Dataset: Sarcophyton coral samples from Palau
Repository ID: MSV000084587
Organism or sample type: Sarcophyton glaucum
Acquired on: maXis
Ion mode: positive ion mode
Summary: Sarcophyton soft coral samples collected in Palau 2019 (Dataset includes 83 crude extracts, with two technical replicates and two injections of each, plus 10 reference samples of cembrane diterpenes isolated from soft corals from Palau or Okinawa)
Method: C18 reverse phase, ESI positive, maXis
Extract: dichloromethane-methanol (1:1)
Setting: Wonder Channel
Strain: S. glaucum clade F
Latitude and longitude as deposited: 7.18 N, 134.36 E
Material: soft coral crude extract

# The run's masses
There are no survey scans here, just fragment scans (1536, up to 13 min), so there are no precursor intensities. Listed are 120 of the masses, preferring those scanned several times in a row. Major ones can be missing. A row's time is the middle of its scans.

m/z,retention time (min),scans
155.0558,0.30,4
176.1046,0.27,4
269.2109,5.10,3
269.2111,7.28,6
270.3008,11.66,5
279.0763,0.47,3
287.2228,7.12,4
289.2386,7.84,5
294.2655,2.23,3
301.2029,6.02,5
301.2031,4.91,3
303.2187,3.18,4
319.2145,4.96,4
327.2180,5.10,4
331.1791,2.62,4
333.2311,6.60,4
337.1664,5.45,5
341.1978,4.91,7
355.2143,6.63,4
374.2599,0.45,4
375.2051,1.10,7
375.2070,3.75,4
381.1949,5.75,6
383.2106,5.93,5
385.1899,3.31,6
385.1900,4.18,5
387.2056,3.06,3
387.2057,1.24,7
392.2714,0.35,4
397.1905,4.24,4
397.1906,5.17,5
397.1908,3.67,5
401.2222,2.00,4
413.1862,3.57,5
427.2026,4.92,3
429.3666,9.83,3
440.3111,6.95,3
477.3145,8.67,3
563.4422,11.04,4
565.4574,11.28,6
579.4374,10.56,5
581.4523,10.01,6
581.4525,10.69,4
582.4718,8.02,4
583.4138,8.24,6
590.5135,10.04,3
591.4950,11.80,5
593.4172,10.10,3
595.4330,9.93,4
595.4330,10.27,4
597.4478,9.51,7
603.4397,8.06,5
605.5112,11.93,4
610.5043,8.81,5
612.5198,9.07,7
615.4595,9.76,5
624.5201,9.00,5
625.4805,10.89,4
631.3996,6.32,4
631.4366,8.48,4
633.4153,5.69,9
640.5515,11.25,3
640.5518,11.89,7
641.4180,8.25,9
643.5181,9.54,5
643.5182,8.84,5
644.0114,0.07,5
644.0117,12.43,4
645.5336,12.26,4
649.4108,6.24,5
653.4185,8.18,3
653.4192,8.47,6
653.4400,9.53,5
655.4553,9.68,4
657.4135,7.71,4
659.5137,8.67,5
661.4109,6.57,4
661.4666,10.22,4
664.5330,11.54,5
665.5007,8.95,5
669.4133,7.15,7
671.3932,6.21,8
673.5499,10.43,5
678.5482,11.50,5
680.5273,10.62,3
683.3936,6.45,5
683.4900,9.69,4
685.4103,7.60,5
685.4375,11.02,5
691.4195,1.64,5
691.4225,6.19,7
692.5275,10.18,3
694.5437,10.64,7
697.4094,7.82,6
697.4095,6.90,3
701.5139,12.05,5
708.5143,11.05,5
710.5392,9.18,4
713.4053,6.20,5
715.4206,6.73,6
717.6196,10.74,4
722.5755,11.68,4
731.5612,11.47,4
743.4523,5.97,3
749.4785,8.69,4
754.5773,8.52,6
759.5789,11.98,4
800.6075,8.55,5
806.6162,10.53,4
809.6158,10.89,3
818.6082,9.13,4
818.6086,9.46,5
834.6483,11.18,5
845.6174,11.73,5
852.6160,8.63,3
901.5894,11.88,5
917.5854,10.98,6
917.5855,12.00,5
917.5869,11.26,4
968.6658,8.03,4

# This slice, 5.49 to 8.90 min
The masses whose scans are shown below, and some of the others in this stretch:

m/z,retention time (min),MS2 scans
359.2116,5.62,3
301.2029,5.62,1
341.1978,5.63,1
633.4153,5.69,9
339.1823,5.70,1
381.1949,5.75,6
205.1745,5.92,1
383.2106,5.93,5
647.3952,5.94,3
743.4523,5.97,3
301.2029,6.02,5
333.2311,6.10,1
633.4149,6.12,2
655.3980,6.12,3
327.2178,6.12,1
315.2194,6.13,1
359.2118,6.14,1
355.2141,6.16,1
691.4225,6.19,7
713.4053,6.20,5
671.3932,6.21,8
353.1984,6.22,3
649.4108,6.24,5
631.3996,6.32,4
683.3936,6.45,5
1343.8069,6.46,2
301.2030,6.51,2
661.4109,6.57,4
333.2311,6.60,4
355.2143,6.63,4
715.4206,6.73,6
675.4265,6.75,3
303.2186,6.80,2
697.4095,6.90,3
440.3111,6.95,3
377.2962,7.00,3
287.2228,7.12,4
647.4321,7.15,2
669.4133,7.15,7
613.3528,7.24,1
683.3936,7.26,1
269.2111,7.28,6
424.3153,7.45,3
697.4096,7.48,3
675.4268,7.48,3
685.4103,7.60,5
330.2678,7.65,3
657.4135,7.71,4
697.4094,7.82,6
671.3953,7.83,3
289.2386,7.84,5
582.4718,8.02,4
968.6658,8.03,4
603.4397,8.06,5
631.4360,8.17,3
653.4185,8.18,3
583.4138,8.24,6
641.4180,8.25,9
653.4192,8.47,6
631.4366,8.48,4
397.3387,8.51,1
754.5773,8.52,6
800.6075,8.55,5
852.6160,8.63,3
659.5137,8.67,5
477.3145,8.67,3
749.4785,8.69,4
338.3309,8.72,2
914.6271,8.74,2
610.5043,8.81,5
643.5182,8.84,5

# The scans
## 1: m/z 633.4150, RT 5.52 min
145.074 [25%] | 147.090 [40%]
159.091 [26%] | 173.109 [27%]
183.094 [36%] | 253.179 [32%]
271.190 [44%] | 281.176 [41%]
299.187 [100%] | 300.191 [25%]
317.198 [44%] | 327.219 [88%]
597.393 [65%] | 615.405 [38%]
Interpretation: Tentative composition C40H57O6+. This ion alone may not settle the call.

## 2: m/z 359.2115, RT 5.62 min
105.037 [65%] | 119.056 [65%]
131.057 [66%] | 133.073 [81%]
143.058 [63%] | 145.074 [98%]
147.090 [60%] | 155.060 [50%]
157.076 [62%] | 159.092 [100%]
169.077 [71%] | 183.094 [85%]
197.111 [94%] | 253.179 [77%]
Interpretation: Small ions: 157.076 C10H9N2+.

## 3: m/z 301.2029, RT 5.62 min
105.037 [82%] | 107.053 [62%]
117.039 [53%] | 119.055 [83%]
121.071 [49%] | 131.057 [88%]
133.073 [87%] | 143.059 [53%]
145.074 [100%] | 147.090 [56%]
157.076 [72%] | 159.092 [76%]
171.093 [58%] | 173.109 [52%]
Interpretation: Small ions: 157.076 C10H9N2+.

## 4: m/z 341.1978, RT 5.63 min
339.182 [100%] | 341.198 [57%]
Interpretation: Tentative composition C18H29O6+. Possibly formed in the source.

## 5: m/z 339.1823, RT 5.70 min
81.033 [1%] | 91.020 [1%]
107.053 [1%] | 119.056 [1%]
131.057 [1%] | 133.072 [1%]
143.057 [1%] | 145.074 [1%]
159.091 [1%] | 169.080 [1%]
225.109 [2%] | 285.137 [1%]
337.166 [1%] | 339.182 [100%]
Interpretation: Composition C18H27O6+; not identified further. Possibly formed in the source.

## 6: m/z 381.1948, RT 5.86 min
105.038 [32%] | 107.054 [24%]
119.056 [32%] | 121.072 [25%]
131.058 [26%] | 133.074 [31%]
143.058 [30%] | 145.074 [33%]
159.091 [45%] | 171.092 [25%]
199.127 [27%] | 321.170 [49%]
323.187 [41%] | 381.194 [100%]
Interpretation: Small ions: 171.092 C11H11N2+.

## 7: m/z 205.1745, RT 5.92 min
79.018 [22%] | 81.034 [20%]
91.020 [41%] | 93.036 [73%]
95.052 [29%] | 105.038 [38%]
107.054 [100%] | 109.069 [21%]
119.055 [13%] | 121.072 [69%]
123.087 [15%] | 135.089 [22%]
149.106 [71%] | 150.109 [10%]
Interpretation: Not annotated.

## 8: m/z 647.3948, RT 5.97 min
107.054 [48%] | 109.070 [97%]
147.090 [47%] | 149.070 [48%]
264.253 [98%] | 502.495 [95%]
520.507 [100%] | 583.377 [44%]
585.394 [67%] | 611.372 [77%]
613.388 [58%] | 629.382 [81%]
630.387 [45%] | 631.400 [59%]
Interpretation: Neutral losses: H2O to 629.382, 2 H2O to 611.372, CH2O2 + H2O to 583.377.

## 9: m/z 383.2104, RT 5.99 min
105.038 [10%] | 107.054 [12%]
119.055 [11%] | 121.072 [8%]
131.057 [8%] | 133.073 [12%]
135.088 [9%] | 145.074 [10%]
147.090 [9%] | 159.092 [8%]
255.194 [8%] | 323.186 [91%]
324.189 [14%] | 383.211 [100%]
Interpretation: Unknown.

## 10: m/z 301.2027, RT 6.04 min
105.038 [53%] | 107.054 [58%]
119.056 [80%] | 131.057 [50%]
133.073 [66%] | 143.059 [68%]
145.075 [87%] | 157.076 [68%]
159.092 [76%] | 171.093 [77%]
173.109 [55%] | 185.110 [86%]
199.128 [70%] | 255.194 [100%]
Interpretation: Small ions: 157.076 C10H9N2+.

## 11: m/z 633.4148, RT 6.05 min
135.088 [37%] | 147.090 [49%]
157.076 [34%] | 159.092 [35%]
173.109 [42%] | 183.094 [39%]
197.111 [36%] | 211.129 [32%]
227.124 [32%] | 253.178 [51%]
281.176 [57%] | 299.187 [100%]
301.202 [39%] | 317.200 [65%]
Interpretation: Tentative composition C40H57O6+. This ion alone may not settle the call. Some main peaks are unassigned, so the spectrum may be mixed.

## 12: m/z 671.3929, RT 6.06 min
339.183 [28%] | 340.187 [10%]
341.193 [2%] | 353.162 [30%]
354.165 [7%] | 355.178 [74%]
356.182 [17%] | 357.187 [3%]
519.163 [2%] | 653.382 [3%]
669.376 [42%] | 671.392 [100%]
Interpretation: Tentative composition C40H56NaO7+. This ion alone may not settle the call.

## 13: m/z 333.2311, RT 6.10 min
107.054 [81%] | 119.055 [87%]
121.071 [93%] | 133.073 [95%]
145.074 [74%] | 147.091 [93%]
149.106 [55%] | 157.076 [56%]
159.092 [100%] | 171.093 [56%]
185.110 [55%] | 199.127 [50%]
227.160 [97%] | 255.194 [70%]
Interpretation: Small ions: 157.076 C10H9N2+.

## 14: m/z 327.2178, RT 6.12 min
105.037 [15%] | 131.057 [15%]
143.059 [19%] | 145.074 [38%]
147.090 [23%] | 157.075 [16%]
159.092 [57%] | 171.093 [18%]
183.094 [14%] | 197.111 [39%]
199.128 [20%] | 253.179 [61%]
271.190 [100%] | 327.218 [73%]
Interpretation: Not annotated.

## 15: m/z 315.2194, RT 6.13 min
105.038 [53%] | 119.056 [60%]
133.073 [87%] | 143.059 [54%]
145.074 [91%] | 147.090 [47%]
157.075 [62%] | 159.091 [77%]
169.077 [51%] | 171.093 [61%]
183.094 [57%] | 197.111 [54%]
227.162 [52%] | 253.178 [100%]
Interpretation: Unassigned.

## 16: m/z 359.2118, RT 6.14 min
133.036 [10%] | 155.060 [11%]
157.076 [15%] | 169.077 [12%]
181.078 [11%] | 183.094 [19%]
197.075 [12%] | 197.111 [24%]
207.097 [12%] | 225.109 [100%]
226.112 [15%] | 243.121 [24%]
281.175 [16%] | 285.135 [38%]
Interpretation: Small ions: 157.076 C10H9N2+.

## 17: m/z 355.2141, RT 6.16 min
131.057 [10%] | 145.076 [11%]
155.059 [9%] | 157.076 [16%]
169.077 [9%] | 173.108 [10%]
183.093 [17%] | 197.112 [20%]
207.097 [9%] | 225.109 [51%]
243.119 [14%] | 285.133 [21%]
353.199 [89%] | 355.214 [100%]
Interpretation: Small ions: 157.076 C10H9N2+, 145.076 C9H9N2+.

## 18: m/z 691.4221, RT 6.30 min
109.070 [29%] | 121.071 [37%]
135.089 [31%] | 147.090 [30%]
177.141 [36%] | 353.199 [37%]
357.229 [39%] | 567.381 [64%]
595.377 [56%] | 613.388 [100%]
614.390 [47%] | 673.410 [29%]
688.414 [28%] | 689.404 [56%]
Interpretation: Neutral losses: H2O to 673.410.

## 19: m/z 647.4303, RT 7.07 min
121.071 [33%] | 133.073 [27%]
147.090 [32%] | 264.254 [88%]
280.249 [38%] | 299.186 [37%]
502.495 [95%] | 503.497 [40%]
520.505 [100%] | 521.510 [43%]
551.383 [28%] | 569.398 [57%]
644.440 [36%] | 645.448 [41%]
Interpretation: Unassigned.

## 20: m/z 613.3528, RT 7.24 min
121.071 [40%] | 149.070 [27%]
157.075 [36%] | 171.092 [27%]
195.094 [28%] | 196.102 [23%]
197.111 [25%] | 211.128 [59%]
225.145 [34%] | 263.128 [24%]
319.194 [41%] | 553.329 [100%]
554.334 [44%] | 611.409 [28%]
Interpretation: Neutral losses: C2H4O2 to 553.329. Small ions: 171.092 C11H11N2+.

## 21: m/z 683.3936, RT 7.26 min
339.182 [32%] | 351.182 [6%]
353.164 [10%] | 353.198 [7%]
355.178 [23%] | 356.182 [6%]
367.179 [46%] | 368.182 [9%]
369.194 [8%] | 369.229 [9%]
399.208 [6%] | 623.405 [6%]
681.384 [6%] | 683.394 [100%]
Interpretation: Formula candidates: C38H55N2O9+ 0.20.

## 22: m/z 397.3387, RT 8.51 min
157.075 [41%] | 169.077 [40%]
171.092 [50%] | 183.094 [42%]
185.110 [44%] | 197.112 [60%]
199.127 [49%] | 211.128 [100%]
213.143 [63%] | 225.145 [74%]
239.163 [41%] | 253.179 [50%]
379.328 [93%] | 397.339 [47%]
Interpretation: Neutral losses: H2O to 379.328. Small ions: 171.092 C11H11N2+.

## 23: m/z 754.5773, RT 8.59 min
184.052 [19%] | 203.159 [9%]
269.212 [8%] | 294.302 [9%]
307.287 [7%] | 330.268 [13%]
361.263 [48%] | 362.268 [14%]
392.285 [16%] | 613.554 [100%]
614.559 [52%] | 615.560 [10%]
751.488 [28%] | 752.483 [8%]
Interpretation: Tentative composition C43H81NO7P+.

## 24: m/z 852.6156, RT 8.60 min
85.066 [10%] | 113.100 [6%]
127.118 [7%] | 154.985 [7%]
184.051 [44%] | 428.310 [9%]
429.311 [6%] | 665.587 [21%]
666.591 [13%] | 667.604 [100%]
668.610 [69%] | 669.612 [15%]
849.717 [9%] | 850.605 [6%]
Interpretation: Tentative composition C48H87NO9P+.
Fragment ions: m/z 668.610 C41H83NO3P+; m/z 667.604 C45H79O3+; m/z 665.587 C45H77O3+; m/z 429.311 C24H46O4P+; m/z 85.066 C5H9O+

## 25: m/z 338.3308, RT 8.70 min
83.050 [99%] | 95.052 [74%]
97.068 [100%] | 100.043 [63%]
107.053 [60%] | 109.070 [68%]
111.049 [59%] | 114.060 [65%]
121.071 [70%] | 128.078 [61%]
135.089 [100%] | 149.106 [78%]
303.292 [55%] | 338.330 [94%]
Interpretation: Neutral losses: H2O + NH3 to 303.292.

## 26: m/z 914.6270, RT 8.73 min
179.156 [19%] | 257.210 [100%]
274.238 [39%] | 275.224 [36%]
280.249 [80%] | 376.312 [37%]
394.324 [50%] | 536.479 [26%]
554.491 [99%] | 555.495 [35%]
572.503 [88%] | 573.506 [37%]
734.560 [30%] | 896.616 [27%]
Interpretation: Neutral losses: H2O to 896.616, C6H12O6 to 734.560.

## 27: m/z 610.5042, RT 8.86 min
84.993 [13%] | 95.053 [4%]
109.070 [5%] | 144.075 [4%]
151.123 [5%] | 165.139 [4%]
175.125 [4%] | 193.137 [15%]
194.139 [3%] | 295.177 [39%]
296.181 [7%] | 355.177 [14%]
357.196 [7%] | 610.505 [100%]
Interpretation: Small ions: 165.139 C10H17N2+, 151.123 C9H15N2+.

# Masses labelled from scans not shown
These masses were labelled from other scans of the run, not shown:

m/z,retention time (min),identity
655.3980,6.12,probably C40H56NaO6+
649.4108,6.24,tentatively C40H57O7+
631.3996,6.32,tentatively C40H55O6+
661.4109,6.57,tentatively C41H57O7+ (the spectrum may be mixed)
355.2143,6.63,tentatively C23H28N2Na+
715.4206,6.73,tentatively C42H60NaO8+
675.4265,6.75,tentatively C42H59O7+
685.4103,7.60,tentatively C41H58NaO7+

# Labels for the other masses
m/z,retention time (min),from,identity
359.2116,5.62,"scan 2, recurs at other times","no label (perhaps background, or a peak's tail)"
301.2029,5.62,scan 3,no label
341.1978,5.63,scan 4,tentatively C18H29O6+
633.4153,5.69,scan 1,tentatively C40H57O6+
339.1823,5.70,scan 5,probably C18H27O6+
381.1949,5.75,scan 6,no label
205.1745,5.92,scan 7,no label
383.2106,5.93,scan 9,no label
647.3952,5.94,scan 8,no label
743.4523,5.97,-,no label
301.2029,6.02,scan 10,no label
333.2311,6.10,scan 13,no label
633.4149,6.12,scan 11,tentatively C40H57O6+ (the spectrum may be mixed)
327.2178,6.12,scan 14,no label
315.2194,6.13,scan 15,no label
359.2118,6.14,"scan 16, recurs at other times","no label (perhaps background, or a peak's tail)"
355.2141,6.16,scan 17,no label
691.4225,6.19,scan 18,no label
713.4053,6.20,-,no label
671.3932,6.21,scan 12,tentatively C40H56NaO7+
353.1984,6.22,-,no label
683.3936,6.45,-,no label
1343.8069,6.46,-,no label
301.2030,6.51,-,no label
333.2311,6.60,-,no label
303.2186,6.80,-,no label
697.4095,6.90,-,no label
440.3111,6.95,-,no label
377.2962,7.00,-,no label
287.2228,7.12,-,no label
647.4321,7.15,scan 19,no label
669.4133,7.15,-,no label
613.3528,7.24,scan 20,no label
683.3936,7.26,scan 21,no label
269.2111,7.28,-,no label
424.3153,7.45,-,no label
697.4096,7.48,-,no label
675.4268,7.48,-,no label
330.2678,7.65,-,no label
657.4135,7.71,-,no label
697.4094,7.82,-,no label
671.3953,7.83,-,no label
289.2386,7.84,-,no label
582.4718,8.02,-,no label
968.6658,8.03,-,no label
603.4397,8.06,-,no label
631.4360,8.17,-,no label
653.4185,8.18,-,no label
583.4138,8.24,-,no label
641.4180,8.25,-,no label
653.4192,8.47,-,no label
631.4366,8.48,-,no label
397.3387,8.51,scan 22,no label
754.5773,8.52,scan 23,tentatively C43H81NO7P+
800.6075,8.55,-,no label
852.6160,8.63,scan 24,tentatively C48H87NO9P+
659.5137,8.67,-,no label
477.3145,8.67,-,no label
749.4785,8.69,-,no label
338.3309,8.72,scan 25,no label
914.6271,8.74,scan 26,no label
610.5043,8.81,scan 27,no label
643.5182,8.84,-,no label